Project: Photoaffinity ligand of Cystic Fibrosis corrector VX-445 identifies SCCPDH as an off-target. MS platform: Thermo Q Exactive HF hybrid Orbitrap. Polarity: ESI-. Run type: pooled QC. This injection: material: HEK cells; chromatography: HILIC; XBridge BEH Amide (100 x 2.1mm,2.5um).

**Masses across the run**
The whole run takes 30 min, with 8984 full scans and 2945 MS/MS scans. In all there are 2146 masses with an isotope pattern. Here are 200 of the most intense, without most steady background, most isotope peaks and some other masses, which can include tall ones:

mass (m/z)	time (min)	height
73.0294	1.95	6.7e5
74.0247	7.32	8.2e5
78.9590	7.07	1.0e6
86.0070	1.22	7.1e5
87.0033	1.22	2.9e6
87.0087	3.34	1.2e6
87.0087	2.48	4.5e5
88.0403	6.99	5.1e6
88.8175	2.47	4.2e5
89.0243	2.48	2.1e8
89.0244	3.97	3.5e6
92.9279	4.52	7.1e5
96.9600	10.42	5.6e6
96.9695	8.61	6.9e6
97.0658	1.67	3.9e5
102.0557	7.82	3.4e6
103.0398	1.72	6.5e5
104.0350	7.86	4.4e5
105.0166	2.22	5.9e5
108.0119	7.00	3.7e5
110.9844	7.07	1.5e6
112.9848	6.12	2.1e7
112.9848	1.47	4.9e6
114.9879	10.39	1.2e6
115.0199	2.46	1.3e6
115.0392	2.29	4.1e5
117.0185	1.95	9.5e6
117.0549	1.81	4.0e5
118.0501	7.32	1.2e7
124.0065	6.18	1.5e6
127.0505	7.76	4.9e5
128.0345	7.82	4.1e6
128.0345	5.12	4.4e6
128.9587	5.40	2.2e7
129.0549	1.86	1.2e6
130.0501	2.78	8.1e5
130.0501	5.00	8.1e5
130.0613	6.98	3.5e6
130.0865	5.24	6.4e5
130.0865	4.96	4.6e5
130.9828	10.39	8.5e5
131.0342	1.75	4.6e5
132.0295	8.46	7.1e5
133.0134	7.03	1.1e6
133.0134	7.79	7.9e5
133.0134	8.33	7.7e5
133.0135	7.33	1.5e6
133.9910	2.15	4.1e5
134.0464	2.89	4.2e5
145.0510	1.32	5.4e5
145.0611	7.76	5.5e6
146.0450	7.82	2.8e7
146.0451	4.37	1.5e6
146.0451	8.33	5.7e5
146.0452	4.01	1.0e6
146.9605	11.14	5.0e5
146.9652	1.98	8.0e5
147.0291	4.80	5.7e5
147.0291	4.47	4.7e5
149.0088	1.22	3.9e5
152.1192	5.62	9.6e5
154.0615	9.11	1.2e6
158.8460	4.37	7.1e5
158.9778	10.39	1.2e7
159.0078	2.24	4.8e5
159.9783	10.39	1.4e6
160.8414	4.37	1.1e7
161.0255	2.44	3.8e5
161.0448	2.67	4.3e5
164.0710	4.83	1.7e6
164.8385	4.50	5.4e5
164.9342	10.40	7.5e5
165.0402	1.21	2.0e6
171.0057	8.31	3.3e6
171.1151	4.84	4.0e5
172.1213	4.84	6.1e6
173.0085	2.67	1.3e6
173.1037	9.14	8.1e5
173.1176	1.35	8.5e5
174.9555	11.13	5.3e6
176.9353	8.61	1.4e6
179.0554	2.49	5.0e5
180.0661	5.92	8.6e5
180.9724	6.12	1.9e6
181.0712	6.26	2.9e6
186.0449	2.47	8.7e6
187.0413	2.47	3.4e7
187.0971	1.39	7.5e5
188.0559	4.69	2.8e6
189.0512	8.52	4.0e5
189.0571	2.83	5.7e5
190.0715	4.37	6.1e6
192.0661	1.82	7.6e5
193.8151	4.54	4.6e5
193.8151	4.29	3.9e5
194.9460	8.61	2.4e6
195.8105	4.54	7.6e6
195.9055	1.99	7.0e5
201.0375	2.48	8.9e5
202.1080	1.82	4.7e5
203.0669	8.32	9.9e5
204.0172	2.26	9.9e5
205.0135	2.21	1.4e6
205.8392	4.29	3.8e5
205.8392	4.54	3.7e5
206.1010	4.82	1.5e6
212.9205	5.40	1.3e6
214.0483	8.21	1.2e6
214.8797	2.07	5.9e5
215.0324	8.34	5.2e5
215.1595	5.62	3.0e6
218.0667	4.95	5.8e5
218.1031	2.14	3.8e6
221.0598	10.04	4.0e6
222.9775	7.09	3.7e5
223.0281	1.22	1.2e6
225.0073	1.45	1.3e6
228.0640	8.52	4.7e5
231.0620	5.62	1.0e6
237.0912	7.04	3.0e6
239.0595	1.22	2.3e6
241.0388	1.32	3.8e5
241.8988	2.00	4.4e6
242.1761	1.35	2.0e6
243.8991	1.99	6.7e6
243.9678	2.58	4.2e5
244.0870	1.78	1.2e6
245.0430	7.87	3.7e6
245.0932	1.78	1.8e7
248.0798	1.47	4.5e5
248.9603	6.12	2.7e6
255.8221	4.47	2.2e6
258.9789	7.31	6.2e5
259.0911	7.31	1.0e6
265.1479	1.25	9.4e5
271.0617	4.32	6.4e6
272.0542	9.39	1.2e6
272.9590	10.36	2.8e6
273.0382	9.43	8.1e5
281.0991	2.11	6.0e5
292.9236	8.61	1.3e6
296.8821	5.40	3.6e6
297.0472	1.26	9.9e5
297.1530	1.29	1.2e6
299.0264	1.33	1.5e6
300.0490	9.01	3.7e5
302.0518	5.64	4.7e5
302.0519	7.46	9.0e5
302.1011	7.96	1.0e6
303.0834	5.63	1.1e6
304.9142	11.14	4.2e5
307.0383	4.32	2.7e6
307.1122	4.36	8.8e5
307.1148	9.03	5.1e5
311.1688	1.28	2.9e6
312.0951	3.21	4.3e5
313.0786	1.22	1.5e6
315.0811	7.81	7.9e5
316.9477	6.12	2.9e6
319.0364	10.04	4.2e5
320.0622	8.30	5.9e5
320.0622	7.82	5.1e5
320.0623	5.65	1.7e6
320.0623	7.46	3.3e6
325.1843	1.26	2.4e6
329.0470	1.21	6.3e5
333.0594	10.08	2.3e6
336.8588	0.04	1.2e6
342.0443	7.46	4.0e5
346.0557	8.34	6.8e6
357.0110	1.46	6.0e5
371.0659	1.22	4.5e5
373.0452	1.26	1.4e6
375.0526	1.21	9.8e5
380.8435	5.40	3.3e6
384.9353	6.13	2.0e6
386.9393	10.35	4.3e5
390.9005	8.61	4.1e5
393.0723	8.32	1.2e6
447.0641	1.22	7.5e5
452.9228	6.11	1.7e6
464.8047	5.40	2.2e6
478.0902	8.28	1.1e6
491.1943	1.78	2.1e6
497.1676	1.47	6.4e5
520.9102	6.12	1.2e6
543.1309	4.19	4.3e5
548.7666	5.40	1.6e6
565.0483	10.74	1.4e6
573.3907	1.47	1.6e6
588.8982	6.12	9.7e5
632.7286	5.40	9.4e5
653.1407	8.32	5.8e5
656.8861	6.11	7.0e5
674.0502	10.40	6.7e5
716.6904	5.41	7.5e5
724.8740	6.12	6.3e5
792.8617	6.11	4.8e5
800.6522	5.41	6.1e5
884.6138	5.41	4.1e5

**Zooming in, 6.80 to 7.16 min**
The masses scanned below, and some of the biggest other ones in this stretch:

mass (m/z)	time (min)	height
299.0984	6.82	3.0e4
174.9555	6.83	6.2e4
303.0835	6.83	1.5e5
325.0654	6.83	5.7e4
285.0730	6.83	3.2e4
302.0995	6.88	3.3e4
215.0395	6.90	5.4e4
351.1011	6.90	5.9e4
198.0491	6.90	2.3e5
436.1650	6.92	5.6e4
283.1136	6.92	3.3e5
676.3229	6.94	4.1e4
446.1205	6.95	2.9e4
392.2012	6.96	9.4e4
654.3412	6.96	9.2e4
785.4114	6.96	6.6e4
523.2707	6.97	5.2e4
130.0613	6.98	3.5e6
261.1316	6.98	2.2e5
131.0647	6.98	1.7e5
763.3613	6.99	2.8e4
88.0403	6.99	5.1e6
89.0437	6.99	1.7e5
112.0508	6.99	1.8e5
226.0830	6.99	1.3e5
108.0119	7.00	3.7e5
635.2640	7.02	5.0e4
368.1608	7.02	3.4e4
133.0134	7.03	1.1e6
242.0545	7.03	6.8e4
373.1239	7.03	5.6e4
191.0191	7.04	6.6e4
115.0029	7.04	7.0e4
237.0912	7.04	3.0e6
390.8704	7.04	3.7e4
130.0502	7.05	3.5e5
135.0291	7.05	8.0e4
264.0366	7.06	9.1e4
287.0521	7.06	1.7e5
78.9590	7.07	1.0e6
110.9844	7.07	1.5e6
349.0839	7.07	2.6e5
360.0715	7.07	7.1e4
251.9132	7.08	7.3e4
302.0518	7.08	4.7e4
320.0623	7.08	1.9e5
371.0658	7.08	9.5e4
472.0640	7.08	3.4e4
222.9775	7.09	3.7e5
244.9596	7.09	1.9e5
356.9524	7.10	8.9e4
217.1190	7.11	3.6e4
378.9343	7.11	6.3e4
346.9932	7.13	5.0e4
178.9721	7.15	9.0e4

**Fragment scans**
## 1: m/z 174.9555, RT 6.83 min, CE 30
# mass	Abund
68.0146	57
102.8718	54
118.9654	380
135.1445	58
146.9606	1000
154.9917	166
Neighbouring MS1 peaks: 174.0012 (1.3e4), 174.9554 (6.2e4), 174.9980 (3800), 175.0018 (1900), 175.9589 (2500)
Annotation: Likely inorganic or metal-containing ion. (p = 0.80)

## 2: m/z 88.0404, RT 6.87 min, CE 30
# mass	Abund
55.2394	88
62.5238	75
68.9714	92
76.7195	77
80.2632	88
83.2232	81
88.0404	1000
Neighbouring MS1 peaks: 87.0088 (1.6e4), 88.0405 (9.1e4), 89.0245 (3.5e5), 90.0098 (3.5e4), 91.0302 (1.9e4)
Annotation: The ion is C3H6NO2-. This scan alone may not settle the call.

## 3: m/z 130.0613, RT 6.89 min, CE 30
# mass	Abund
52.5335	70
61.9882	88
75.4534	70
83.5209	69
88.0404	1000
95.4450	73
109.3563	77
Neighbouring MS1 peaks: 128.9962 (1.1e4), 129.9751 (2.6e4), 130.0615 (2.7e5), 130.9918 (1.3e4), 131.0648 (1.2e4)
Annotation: Ion C4H8N3O2-, likely [M-H]- of C4H9N3O2; structure open. (p = 0.99). Likely class: Carboxylic acids and derivatives.
Chance of each structure for C4H9N3O2 [M-H]-: Creatine, CN(CC(=O)O)C(=N)N (24%); 2-carbamimidamidopropanoic acid, CC(NC(=N)N)C(=O)O (12%); none of these (64%)
Peak assignments: 88.0404: C3H6NO2-

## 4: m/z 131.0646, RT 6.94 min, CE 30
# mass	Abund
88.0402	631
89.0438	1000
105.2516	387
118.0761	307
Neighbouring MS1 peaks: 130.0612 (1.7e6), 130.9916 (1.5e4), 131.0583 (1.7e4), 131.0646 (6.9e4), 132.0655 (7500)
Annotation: The ion is C4H8N3O2-. The selected precursor is its M+1 isotope peak.

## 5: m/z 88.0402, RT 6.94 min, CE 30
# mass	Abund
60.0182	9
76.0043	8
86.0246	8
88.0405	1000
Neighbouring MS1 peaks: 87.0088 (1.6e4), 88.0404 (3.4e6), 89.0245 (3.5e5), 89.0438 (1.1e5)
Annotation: Elutes with scan 3, whose fragments include this mass, so it may be a piece formed before the scan. Going by this scan only: Ion C3H6NO2-, likely [M-H]- of C3H7NO2; structure open.

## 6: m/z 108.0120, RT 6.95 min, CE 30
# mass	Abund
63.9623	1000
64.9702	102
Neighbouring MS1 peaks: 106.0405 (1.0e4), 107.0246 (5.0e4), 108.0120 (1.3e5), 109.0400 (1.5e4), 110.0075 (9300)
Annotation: Tentatively Hypotaurine, NCCS(=O)O (C2H7NO2S, [M-H]-). (p = 0.58).
Chance of each structure for C2H7NO2S [M-H]-: Hypotaurine, NCCS(=O)O (58%); N-methylmethanesulfonamide, CNS(C)(=O)=O (6%); 1-aminoethanesulfinic acid, CC(N)S(=O)O (5%); none of these (31%)
Peak assignments: 64.9702: HO2S-

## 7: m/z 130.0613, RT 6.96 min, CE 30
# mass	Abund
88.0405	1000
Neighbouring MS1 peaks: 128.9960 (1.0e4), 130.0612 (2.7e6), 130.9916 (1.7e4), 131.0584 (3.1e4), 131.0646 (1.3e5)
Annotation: Ion C4H8N3O2-, likely [M-H]- of C4H9N3O2; structure open. This scan alone may not settle the call. (p = 0.92).
Chance of each structure for C4H9N3O2 [M-H]-: Creatine, CN(CC(=O)O)C(=N)N (22%); 2-carbamimidamidopropanoic acid, CC(NC(=N)N)C(=O)O (11%); none of these (67%)
Peak assignments: 88.0405: C3H6NO2-

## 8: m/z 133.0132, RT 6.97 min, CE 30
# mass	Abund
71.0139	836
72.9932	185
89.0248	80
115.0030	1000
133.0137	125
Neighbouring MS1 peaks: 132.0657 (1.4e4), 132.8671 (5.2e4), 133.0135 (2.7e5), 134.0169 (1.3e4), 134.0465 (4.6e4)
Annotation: The ion is C4H5O5-. (p = 0.92).
Peak assignments: 133.0137: C4H5O5- precursor; 115.0030: C4H3O4-; 89.0248: C3H5O3-; 72.9932: C2HO3-; 71.0139: C3H3O2-

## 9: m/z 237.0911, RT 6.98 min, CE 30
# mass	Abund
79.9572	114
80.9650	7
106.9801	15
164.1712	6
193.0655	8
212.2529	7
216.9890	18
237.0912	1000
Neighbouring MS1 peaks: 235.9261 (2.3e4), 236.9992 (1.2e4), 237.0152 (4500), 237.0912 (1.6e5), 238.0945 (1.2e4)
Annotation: 4-(2-Hydroxyethyl)-1-piperazineethanesulfonic acid, O=S(=O)(O)CCN1CCN(CCO)CC1; C8H18N2O4S, [M-H]-. No standard was run. (p = 0.92). Likely class: Diazinanes.
Chance of each structure for C8H18N2O4S [M-H]-: 4-(2-Hydroxyethyl)-1-piperazineethanesulfonic acid, O=S(=O)(O)CCN1CCN(CCO)CC1 (92%); none of these (8%)
Peak assignments: 237.0912: C8H17N2O4S- precursor; 193.0655: C6H13N2O3S-; 106.9801: C2H3O3S-; 80.9650: HO3S-

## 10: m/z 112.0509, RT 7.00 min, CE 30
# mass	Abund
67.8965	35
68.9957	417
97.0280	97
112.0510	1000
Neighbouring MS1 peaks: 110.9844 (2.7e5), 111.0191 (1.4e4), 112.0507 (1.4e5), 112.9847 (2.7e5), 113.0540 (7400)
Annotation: Ion formula probably C4H6N3O-.

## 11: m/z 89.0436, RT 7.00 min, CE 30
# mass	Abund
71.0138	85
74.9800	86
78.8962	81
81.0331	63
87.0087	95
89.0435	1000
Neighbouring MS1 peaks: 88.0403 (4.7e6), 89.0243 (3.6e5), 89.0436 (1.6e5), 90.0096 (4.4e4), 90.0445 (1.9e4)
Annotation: Ion formula probably C3H6NO2-. The selected precursor is its M+1 isotope peak. The spectrum may be mixed.

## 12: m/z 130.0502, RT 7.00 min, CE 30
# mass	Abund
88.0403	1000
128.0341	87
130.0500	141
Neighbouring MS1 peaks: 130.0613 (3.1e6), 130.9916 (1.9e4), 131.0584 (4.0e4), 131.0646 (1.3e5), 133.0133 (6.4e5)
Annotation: The ion is C5H8NO3-. (p = 1.00). Likely class: Carboxylic acids and derivatives.
Peak assignments: 130.0500: C5H8NO3- precursor; 88.0403: C3H6NO2-

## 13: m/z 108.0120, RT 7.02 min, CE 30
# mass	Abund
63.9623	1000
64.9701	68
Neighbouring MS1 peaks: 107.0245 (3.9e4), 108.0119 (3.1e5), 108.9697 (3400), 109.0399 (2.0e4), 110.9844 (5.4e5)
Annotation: Tentatively Hypotaurine, NCCS(=O)O (C2H7NO2S, [M-H]-). This scan alone may not settle the call. (p = 0.54).
Chance of each structure for C2H7NO2S [M-H]-: Hypotaurine, NCCS(=O)O (54%); N-methylmethanesulfonamide, CNS(C)(=O)=O (5%); 1-aminoethanesulfinic acid, CC(N)S(=O)O (4%); none of these (37%)
Peak assignments: 64.9701: HO2S-

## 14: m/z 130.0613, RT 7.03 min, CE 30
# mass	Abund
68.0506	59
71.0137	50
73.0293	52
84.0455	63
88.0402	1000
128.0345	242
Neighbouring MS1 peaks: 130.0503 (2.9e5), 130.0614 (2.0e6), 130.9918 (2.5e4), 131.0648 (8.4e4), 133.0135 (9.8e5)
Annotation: Ion C4H8N3O2-, likely [M-H]- of C4H9N3O2; structure open. (p = 0.98). Likely class: Carboxylic acids and derivatives.
Peak assignments: 88.0402: C3H6NO2-; 73.0293: C3H5O2-; 71.0137: C3H3O2-

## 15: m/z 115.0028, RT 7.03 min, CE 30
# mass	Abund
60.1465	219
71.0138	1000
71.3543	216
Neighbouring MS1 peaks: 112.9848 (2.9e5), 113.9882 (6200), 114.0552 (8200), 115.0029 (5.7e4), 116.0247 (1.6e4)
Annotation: Ion formula probably C4H3O4-. Another ion of the same compound would help confirm this. (p = 0.86).
Peak assignments: 71.0138: C3H3O2-

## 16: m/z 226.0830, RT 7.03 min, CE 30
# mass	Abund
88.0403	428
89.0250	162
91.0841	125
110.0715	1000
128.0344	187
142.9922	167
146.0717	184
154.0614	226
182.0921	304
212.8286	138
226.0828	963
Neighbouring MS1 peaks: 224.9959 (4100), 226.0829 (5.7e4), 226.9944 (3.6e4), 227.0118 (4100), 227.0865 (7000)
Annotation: Ion C9H12N3O4-, likely [M-H]- of C9H13N3O4; structure open. (p = 0.95). Likely class: Carboxylic acids and derivatives.
Chance of each structure for C9H13N3O4 [M-H]-: CC(O)C(=O)NC(Cc1cnc[nH]1)C(=O)O (in silico) (20%); COCC(=O)NC(Cc1cnc[nH]1)C(=O)O (7%); none of these (73%)
Peak assignments: 226.0828: C9H12N3O4- precursor; 182.0921: C8H12N3O2-; 154.0614: C6H8N3O2-; 146.0717: C8H8N3-; 128.0344: C5H6NO3-; 110.0715: C5H8N3-; 89.0250: C3H5O3-; 88.0403: C3H6NO2-

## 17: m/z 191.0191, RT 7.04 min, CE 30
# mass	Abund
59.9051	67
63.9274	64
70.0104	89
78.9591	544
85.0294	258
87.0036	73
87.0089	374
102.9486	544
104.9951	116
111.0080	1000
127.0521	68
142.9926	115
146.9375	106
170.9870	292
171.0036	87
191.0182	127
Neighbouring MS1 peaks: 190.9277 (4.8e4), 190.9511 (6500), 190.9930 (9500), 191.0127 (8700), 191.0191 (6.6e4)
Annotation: Tentatively Citric acid, O=C(O)CC(O)(CC(=O)O)C(=O)O or a related isomer (C6H8O7, [M-H]-). The spectrum may be mixed.

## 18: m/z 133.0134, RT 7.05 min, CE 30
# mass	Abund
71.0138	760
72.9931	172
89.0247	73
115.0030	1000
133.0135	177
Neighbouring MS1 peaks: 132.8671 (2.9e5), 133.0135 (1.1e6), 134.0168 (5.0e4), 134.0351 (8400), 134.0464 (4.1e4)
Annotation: The ion is C4H5O5-. (p = 1.00). Likely class: Hydroxy acids and derivatives.
Peak assignments: 133.0135: C4H5O5- precursor; 115.0030: C4H3O4-; 89.0247: C3H5O3-; 72.9931: C2HO3-; 71.0138: C3H3O2-

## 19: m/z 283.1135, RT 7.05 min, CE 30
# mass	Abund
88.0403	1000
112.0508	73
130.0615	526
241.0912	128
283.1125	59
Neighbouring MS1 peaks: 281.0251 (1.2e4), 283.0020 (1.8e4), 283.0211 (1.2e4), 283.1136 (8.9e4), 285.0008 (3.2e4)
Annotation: The ion is C8H16N6NaO4-. Another ion of the same compound would help confirm this. (p = 0.92).
Peak assignments: 283.1125: C8H16N6NaO4- precursor; 241.0912: C7H14N4NaO4-; 130.0615: C4H8N3O2-; 112.0508: C4H6N3O-; 88.0403: C3H6NO2-

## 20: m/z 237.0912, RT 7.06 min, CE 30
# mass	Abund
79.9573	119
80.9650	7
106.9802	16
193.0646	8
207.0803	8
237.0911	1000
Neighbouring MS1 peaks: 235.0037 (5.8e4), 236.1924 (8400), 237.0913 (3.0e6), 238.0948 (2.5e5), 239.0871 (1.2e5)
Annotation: 4-(2-Hydroxyethyl)-1-piperazineethanesulfonic acid, C8H18N2O4S, [M-H]-, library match (level 2). SMILES O=S(=O)([O-])CCN1CC[NH+](CCO)CC1. Class: Organoheterocyclic compounds / Diazinanes.
Peak assignments: 237.0911: C8H17N2O4S- precursor; 207.0803: C7H15N2O3S-; 193.0646: C6H13N2O3S-; 106.9802: C2H3O3S-; 80.9650: HO3S-

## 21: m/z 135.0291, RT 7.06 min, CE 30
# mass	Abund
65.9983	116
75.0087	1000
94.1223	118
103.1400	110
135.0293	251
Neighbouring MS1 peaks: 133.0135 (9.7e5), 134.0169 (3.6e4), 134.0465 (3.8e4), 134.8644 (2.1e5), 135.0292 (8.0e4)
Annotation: The ion is C4H7O5-. (p = 0.92).
Peak assignments: 135.0293: C4H7O5- precursor; 75.0087: C2H3O3-

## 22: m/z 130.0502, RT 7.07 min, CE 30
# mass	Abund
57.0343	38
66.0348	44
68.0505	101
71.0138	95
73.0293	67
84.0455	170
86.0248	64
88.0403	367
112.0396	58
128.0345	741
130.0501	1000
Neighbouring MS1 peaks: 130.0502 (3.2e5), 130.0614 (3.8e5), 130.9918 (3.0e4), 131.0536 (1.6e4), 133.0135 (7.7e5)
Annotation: Putatively 4-hydroxyproline (C5H9NO3, [M-H]-): O=C(O)C1CC(O)CN1. Class: Organic acids and derivatives / Carboxylic acids and derivatives.
Peak assignments: 130.0501: C5H8NO3- precursor; 112.0396: C5H6NO2-; 86.0248: C3H4NO2-; 84.0455: C4H6NO-; 73.0293: C3H5O2-; 71.0138: C3H3O2-; 68.0505: C4H6N-; 66.0348: C4H4N-; 57.0343: C3H5O-

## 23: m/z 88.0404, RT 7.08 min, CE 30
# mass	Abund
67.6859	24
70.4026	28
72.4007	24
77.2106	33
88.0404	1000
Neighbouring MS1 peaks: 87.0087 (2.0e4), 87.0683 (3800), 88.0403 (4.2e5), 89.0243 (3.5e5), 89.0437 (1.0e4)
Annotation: Appears at about the same time as scan 3, which has this ion among its fragments, so it may be a piece formed before the scan. From this scan alone: The ion is C3H6NO2-. This scan alone may not settle the call.

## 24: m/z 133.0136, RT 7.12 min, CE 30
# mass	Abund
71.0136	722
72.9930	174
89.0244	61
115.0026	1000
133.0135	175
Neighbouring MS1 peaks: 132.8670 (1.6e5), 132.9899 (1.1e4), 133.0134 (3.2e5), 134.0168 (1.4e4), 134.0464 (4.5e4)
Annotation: The ion is C4H5O5-. (p = 1.00). Likely class: Hydroxy acids and derivatives.
Peak assignments: 133.0135: C4H5O5- precursor; 115.0026: C4H3O4-; 89.0244: C3H5O3-; 72.9930: C2HO3-; 71.0136: C3H3O2-

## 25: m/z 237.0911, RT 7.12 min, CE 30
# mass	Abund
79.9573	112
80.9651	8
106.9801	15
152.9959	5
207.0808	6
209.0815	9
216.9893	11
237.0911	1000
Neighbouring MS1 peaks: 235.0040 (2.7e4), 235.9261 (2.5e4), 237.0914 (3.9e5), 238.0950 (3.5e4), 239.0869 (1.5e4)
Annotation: 4-(2-Hydroxyethyl)-1-piperazineethanesulfonic acid, O=S(=O)(O)CCN1CCN(CCO)CC1; C8H18N2O4S, [M-H]-. No standard was run. (p = 0.91). Likely class: Diazinanes.
Chance of each structure for C8H18N2O4S [M-H]-: 4-(2-Hydroxyethyl)-1-piperazineethanesulfonic acid, O=S(=O)(O)CCN1CCN(CCO)CC1 (91%); none of these (9%)
Peak assignments: 237.0911: C8H17N2O4S- precursor; 207.0808: C7H15N2O3S-; 152.9959: C2H5N2O4S-; 106.9801: C2H3O3S-; 80.9651: HO3S-

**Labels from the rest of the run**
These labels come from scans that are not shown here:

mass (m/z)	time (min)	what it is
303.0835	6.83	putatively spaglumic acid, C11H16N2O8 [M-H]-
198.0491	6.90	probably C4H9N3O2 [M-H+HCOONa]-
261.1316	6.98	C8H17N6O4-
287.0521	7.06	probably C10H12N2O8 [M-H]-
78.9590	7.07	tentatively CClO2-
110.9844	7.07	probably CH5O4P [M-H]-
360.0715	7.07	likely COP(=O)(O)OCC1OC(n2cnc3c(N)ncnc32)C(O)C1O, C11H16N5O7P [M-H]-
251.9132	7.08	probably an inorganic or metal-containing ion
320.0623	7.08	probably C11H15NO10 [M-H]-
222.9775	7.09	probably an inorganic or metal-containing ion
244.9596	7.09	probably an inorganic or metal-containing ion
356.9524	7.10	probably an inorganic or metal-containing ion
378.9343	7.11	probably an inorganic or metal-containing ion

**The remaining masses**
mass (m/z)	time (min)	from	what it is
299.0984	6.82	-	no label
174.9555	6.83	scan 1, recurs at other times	probably an inorganic or metal-containing ion (perhaps background, or a peak's tail)
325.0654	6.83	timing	probably [M+Na-2H]- of the molecule that gives 303.0835 (putatively spaglumic acid)
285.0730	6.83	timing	probably [M-H-H2O]- of the molecule that gives 303.0835 (putatively spaglumic acid)
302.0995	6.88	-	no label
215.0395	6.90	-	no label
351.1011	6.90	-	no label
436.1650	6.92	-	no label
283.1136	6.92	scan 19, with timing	probably [2M+Na-2H]- of the molecule that gives 198.0491 (C4H9N3O2)
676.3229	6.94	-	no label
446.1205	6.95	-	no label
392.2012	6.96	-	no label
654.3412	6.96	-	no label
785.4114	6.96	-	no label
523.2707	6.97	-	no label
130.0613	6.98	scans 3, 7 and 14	probably C4H9N3O2 [M-H]-
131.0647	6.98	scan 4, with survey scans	probably an isotope peak of 130.0613
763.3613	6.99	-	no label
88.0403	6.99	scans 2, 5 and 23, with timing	C3H6NO2-, probably an in-source fragment of the molecule that gives 130.0613 (C4H9N3O2)
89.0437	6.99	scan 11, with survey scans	probably an isotope peak of 88.0403
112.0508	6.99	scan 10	tentatively C4H6N3O-
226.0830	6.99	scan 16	probably C9H13N3O4 [M-H]-
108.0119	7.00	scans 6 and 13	tentatively Hypotaurine, C2H7NO2S [M-H]-
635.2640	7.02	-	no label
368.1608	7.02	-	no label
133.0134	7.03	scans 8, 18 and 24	C4H5O5-
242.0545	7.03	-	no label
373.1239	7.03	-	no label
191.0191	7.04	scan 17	tentatively Citric acid or an isomer, C6H8O7 [M-H]- (the spectrum may be mixed)
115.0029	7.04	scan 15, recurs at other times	tentatively C4H3O4- (perhaps background, or a peak's tail)
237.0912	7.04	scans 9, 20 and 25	4-(2-Hydroxyethyl)-1-piperazineethanesulfonic acid, C8H18N2O4S [M-H]-, usually a lab contaminant
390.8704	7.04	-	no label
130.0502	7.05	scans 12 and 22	putatively 4-hydroxyproline, C5H9NO3 [M-H]-
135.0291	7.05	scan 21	C4H7O5-
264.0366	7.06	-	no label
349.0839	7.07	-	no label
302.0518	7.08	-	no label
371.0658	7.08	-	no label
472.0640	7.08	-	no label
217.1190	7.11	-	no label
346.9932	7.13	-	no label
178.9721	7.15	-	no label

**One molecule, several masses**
- At 6.83 min, 3 masses probably come from one molecule, putatively spaglumic acid (C11H16N2O8): 303.0835 [M-H]-, 325.0654 [M+Na-2H]- and 285.0730 [M-H-H2O]-.
- At 6.90 min, 2 masses probably come from one molecule, C4H9N3O2: 198.0491 [M-H+HCOONa]- and 283.1136 [2M+Na-2H]-.
- At 6.98 min, 2 masses probably come from one molecule, C4H9N3O2: 130.0613 [M-H]- and 88.0403 fragment.